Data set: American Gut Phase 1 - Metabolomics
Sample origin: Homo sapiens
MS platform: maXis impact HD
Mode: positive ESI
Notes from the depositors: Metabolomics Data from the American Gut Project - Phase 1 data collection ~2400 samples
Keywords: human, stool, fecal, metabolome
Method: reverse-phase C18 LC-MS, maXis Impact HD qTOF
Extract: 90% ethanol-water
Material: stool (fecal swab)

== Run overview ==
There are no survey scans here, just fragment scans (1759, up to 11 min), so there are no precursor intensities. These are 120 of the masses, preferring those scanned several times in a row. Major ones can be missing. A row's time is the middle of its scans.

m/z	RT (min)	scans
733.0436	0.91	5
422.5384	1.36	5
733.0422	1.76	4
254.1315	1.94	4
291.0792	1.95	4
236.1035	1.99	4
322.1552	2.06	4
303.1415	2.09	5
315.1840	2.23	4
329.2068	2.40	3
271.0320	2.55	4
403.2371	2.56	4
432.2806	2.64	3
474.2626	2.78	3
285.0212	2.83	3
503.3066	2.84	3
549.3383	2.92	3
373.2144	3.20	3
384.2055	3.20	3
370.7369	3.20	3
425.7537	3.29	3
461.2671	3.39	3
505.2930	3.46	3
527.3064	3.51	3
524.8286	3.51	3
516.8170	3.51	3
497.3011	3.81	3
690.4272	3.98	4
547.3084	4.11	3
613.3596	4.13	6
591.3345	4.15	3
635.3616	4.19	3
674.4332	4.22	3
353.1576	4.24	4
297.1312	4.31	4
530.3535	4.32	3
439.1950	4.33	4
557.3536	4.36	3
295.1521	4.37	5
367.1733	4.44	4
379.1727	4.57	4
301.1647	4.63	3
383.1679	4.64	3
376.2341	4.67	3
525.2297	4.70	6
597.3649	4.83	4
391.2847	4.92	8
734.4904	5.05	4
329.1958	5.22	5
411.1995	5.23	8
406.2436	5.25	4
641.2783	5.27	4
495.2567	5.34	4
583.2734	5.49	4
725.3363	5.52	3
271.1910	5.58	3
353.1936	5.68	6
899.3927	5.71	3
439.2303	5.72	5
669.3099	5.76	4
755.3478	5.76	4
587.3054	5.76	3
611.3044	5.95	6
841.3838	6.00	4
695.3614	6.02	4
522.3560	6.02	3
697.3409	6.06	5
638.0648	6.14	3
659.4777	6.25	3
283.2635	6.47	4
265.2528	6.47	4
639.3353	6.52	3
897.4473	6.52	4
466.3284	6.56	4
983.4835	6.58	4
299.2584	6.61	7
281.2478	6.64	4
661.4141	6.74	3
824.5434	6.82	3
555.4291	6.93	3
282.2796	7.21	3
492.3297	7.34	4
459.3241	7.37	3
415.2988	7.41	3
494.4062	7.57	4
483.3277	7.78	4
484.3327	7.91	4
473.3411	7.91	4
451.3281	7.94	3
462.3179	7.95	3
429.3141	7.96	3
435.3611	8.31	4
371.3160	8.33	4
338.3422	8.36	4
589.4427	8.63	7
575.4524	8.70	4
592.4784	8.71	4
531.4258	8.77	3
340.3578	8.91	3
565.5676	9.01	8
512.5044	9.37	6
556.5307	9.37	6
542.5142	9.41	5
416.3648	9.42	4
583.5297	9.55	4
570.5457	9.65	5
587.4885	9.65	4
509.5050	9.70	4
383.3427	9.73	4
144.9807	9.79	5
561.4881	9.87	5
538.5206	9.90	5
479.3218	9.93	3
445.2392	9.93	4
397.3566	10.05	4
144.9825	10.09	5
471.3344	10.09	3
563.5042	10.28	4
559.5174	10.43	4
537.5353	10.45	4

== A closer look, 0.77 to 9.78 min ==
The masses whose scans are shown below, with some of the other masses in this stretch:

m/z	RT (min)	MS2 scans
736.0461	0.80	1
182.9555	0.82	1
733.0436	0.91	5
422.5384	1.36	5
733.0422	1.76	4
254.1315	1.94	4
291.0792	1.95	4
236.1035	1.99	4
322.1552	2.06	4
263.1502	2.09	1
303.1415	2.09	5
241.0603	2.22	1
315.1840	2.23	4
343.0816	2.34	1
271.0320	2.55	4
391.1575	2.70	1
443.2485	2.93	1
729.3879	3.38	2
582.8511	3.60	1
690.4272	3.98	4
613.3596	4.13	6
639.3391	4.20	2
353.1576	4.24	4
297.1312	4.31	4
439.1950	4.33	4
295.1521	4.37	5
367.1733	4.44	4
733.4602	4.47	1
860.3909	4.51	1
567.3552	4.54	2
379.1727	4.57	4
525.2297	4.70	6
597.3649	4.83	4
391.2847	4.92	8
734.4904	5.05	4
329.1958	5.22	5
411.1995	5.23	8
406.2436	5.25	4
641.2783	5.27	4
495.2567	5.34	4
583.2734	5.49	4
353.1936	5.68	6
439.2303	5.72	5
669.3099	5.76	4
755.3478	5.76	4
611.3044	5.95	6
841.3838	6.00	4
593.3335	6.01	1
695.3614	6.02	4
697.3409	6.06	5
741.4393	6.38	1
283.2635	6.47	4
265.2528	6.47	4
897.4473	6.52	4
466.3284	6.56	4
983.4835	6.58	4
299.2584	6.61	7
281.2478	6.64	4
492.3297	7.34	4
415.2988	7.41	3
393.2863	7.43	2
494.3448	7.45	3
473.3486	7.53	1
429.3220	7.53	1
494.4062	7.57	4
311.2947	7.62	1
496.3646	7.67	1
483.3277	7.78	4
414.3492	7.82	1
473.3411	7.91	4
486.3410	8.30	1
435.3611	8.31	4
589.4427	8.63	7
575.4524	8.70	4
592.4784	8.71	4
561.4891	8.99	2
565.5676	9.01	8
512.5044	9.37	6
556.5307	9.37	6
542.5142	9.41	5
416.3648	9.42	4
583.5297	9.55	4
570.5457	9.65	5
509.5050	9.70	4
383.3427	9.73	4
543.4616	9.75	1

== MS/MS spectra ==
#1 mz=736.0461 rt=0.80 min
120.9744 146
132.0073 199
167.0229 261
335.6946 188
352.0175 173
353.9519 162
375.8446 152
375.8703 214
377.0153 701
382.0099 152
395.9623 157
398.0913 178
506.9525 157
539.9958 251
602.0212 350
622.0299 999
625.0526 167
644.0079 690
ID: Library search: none. Formula: undetermined.

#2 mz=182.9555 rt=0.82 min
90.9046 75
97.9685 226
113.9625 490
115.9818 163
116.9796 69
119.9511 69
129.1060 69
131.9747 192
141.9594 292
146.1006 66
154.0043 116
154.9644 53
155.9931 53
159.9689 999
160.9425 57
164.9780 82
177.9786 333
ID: Reads as inorganic or metal-containing ion. (p = 0.80)

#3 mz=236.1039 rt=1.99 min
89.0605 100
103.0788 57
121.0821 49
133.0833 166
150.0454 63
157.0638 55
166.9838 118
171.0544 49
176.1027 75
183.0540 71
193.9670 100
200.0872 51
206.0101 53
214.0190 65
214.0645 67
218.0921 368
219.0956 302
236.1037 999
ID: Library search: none. Formula: undetermined. Precursor loses H2O to 218.0921. Fragments with one fitting formula: 89.0605 C4H9O2+.

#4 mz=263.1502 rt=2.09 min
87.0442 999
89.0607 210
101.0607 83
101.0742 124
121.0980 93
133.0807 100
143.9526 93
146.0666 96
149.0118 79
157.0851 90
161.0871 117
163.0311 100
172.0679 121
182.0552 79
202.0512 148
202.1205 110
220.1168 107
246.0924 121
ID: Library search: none. Formula: undetermined. Fragments with one fitting formula: 87.0442 C4H7O2+.

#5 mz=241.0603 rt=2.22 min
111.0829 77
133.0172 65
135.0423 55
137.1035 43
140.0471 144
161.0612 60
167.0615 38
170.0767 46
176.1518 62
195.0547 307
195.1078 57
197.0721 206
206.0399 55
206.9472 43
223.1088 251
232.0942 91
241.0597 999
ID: Best ion formula, uncertain: C13H9N2O3+. This scan alone may not settle the call.

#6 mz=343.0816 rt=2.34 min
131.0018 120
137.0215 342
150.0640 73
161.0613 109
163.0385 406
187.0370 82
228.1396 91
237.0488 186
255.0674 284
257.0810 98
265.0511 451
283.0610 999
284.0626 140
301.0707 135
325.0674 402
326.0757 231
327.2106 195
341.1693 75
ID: The ion is C18H15O7+.

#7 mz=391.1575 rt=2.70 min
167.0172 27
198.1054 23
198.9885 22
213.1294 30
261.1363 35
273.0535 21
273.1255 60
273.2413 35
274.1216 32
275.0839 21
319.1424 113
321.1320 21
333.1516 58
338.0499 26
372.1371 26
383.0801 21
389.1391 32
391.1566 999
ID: Best ion formula, uncertain: C22H20FN4O2+. This scan alone may not settle the call. (p = 0.65).
Fragment ions:
274.1216 C19H16NO+
275.0839 C17H10FN3+•
319.1424 C20H19N2O2+ loss of C2HFN2
333.1516 C20H18FN4+ loss of C2H2O2
372.1371 C22H17FN4O+•
391.1566 C22H20FN4O2+ (precursor)

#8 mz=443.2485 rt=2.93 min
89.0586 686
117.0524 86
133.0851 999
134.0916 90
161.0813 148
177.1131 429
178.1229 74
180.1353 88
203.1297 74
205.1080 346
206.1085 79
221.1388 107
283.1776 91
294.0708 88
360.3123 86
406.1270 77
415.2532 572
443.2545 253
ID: C19H39O11+; most likely C19H38O11 as [M+H]+. No structure assigned. This scan alone may not settle the call. (p = 0.73).
Fragment ions:
89.0586 C4H9O2+
161.0813 C7H13O4+
205.1080 C9H17O5+
221.1388 C10H21O5+
415.2532 C18H39O10+ loss of CO
Structure candidates for C19H38O11 [M+H]+, most likely first:
O=C(O)CCOCCOCCOCCOCCOCCOCCOCCOCCO, p=27%
COC(=O)COCCOCCOCCOCCOCCOCCOCCOCCO, p=7%
not listed, p=66%

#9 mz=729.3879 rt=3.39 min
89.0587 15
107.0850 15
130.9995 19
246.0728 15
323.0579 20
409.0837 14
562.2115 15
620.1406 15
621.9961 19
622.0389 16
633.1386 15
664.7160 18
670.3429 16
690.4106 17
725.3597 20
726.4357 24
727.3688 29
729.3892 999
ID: Best ion formula, uncertain: C31H62NaO17+. This ion alone may not settle the call.

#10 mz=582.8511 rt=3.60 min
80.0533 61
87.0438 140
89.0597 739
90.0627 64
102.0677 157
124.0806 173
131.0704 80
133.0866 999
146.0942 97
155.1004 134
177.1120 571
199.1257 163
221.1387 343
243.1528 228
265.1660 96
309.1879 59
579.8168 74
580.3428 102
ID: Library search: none. Formula: undetermined. Fragments with one fitting formula: 131.0704 C6H11O3+, 89.0597 C4H9O2+, 87.0438 C4H7O2+.

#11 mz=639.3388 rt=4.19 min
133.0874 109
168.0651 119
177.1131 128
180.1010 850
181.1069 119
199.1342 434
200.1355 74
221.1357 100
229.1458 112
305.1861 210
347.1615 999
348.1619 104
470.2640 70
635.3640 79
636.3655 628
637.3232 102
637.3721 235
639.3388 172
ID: C34H47N4O8+; most likely C34H46N4O8 as [M+H]+. No structure assigned. This scan alone may not settle the call. (p = 0.71).
Fragment ions:
168.0651 C8H10NO3+
180.1010 C10H14NO2+
199.1342 C14H17N+•
305.1861 C17H25N2O3+
347.1615 C18H23N2O5+
470.2640 C26H36N3O5+
639.3388 C34H47N4O8+ (precursor)

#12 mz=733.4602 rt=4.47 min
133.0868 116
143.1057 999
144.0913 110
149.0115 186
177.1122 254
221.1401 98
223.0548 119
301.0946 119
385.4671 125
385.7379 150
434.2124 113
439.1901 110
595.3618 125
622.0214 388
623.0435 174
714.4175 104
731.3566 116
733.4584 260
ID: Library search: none. Formula: undetermined.

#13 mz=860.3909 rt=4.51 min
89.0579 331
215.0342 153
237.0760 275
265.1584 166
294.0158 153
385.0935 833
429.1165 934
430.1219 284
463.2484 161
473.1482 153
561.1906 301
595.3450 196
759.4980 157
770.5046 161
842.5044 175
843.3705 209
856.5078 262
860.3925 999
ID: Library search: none. Formula: undetermined.

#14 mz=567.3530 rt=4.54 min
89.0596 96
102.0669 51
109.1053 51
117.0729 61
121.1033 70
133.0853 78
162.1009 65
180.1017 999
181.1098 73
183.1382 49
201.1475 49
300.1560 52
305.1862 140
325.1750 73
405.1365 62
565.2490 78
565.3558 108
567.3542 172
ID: Best ion formula, uncertain: C32H47N4O5+. (p = 0.51).
Fragment ions:
102.0669 C3H8N3O+
180.1017 C10H14NO2+
183.1382 C11H19O2+
201.1475 C11H21O3+
300.1560 C13H22N3O5+
305.1862 C17H25N2O3+
325.1750 C16H25N2O5+
567.3542 C32H47N4O5+ (precursor)
Structure candidates for C32H46N4O5 [M+H]+, most likely first:
COC(=O)C(Cc1ccccc1)NC(=O)C(CC(C)C)NC(=O)C(Cc1ccccc1)NC(=O)CCCCCCN, p=38%
not listed, p=62%

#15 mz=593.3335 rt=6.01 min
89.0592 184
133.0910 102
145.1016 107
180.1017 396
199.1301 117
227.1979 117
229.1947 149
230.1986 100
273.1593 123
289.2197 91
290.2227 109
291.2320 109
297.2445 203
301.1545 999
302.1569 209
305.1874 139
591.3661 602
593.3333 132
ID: Best ion formula, uncertain: C33H45N4O6+. (p = 0.86). Likely class: Tetrapyrroles and derivatives.
Fragment ions:
145.1016 C11H13+
180.1017 C10H14NO2+
229.1947 C17H25+
273.1593 C16H21N2O2+
290.2227 C17H28N3O+
291.2320 C19H31O2+
297.2445 C21H31N+•
301.1545 C17H21N2O3+
305.1874 C17H25N2O3+
593.3333 C33H45N4O6+ (precursor)

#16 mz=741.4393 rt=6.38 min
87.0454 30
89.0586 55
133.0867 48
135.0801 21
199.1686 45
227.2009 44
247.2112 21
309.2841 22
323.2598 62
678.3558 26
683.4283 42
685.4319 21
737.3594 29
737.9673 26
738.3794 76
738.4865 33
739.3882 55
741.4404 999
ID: Best ion formula, uncertain: C37H66NaO13+. This ion alone may not settle the call.

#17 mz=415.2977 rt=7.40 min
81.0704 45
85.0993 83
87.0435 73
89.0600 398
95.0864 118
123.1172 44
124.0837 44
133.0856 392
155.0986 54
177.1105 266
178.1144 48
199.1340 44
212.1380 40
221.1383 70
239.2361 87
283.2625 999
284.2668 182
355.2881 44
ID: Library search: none. Formula: undetermined. Fragments with one fitting formula: 95.0864 C7H11+, 89.0600 C4H9O2+, 87.0435 C4H7O2+.

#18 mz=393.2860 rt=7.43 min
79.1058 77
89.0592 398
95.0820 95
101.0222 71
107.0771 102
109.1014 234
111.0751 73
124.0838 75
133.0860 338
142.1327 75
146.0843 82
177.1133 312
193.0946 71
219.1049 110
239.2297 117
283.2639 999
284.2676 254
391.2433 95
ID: Best ion formula, uncertain: C20H41O7+. This scan alone may not settle the call. (p = 0.76).
Fragment ions:
89.0592 C4H9O2+
109.1014 C8H13+
283.2639 C18H35O2+

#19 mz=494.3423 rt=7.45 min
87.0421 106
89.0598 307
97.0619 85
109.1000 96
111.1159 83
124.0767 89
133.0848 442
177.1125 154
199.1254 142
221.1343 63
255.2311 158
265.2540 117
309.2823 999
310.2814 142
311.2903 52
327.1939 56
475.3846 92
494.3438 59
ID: Best ion formula, uncertain: C26H49NNaO6+. This scan alone may not settle the call.

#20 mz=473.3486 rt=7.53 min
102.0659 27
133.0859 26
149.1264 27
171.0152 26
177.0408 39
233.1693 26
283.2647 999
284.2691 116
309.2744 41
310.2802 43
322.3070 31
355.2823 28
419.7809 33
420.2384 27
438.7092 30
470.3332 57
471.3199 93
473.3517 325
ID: Best ion formula, uncertain: C26H49O7+. This ion alone may not settle the call.

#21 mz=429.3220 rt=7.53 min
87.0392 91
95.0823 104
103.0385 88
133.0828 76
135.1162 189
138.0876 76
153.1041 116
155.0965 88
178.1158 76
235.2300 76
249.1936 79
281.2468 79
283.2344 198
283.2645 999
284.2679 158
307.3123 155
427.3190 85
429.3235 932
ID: Best ion formula, uncertain: C24H45O6+. This scan alone may not settle the call. (p = 0.79).
Fragment ions:
103.0385 C4H7O3+
135.1162 C10H15+
281.2468 C18H33O2+
283.2645 C18H35O2+

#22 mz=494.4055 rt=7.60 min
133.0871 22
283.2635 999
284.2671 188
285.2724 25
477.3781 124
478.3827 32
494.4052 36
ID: The ion is C26H56NO7+. Some main peaks are unassigned, so the spectrum may be mixed.

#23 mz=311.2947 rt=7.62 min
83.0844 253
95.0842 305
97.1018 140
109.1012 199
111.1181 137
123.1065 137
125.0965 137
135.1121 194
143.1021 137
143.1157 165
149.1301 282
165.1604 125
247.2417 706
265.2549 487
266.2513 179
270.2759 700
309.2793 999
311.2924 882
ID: The ion is C20H39O2+.

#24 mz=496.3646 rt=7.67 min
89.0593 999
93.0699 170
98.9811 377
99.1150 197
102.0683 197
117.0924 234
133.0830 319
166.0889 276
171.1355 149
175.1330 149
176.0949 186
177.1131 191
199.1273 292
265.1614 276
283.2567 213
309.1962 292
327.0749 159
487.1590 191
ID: Best ion formula, uncertain: C28H50NO6+. This scan alone may not settle the call.

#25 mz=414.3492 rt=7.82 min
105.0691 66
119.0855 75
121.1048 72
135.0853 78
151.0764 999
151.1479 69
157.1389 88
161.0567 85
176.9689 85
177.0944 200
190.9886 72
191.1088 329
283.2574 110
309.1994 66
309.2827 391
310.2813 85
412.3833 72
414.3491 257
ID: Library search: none. Formula: undetermined. Fragments with one fitting formula: 151.1479 C11H19+, 119.0855 C9H11+, 105.0691 C8H9+.

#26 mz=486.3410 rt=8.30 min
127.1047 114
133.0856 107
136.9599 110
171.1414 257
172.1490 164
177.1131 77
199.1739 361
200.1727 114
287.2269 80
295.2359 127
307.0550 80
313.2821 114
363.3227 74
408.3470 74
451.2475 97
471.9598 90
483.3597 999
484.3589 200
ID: Best ion formula, uncertain: C26H48NO7+. This scan alone may not settle the call. Some main peaks are unassigned, so the spectrum may be mixed.

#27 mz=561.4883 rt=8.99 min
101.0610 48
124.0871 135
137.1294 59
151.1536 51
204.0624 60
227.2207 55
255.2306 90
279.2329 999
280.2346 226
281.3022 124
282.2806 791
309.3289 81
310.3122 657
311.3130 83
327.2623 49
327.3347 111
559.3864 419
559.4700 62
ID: Best ion formula, uncertain: C36H65O4+. This scan alone may not settle the call. Some main peaks are unassigned, so the spectrum may be mixed.

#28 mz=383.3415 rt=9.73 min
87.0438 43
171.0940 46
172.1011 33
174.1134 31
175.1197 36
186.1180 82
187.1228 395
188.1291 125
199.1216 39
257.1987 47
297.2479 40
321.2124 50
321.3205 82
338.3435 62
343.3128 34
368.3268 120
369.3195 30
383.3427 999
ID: Best ion formula, uncertain: C26H43N2+.

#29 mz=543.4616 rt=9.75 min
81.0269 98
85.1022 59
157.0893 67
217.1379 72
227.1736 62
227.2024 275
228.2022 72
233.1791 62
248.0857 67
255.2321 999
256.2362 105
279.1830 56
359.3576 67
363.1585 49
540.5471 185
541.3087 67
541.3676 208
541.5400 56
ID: Best ion formula, uncertain: C32H63O6+. (p = 0.70).
Fragment ions:
255.2321 C16H31O2+

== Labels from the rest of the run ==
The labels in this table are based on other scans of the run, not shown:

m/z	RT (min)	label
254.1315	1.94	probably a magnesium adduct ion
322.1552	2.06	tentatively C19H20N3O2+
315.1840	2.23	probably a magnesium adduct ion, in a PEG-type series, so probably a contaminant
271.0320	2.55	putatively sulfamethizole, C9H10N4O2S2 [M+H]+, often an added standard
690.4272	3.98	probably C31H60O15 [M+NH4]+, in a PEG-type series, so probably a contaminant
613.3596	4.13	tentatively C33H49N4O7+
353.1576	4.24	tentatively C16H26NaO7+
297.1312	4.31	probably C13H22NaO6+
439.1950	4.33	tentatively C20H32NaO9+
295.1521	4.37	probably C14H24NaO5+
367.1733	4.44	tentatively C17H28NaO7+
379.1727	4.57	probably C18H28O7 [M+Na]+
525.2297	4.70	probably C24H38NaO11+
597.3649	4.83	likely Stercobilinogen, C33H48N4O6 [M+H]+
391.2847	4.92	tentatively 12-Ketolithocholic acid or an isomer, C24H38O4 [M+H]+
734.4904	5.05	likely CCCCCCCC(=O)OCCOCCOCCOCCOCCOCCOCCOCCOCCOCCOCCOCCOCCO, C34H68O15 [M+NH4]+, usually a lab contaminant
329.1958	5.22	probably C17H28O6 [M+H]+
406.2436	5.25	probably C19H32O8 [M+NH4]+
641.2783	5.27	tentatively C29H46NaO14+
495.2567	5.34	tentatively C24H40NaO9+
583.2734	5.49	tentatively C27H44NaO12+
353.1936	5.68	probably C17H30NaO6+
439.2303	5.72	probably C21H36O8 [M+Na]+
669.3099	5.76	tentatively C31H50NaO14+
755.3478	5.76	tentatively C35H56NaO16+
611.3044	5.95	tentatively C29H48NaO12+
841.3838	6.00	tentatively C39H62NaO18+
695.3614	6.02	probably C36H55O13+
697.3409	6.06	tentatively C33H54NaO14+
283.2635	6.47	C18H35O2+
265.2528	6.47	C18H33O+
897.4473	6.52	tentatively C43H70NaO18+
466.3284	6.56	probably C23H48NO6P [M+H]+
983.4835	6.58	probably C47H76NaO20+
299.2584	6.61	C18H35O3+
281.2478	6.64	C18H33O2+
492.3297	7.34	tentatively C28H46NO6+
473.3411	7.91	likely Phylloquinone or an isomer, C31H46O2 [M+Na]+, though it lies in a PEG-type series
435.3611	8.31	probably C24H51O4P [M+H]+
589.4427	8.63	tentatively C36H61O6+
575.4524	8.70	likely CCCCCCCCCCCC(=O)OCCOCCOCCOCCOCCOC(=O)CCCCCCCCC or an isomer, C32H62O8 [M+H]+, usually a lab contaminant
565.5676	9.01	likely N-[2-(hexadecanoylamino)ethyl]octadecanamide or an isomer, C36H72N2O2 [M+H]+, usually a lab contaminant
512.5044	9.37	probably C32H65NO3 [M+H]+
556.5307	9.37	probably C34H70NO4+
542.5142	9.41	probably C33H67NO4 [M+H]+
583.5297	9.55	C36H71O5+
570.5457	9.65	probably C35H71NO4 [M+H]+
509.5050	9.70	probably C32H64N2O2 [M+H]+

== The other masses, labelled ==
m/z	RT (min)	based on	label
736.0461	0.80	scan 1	not assigned
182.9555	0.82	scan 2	probably an inorganic or metal-containing ion
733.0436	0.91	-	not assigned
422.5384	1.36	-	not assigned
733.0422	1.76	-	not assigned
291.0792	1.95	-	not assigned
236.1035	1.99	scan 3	not assigned
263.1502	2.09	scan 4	not assigned
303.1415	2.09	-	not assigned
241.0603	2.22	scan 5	tentatively C13H9N2O3+
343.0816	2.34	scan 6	probably C18H15O7+
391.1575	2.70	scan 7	tentatively C22H20FN4O2+
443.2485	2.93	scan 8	probably C19H38O11 [M+H]+, in a PEG-type series, so probably a contaminant
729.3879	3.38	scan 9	tentatively C31H62NaO17+
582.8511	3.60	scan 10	not assigned
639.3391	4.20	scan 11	probably C34H46N4O8 [M+H]+
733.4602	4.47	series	probably an ethoxylated polymer, one of a series 44.026 Da apart in neutral mass
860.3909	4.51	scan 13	not assigned
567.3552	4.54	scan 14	tentatively C32H47N4O5+
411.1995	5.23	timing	probably [M+Na]+ of the molecule that gives 406.2436 (C19H32O8)
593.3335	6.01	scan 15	tentatively C33H45N4O6+
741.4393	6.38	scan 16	tentatively C37H66NaO13+
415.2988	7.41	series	probably an ethoxylated polymer, one of a series 44.026 Da apart in neutral mass
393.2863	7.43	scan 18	tentatively C20H41O7+, in a PEG-type series, so probably a contaminant
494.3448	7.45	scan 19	tentatively C26H49NNaO6+
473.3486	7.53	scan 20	tentatively C26H49O7+
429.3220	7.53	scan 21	tentatively C24H45O6+
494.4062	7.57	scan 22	probably C26H56NO7+ (the spectrum may be mixed)
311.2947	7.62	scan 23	probably C20H39O2+
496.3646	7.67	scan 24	tentatively C28H50NO6+
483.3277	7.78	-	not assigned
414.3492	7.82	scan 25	not assigned
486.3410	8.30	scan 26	tentatively C26H48NO7+ (the spectrum may be mixed)
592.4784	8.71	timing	probably [M+NH4]+ of the molecule that gives 575.4524 (C32H62O8), usually a lab contaminant
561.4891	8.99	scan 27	tentatively C36H65O4+ (the spectrum may be mixed)
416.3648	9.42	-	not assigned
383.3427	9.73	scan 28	tentatively C26H43N2+
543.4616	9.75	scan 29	tentatively C32H63O6+

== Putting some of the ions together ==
- At 5.25 min, 2 masses probably come from one molecule, C19H32O8: 406.2436 [M+NH4]+ and 411.1995 [M+Na]+.
- At 8.70 min, 2 masses probably come from one molecule, likely CCCCCCCCCCCC(=O)OCCOCCOCCOCCOCCOC(=O)CCCCCCCCC or an isomer (C32H62O8), usually a lab contaminant: 575.4524 [M+H]+ and 592.4784 [M+NH4]+.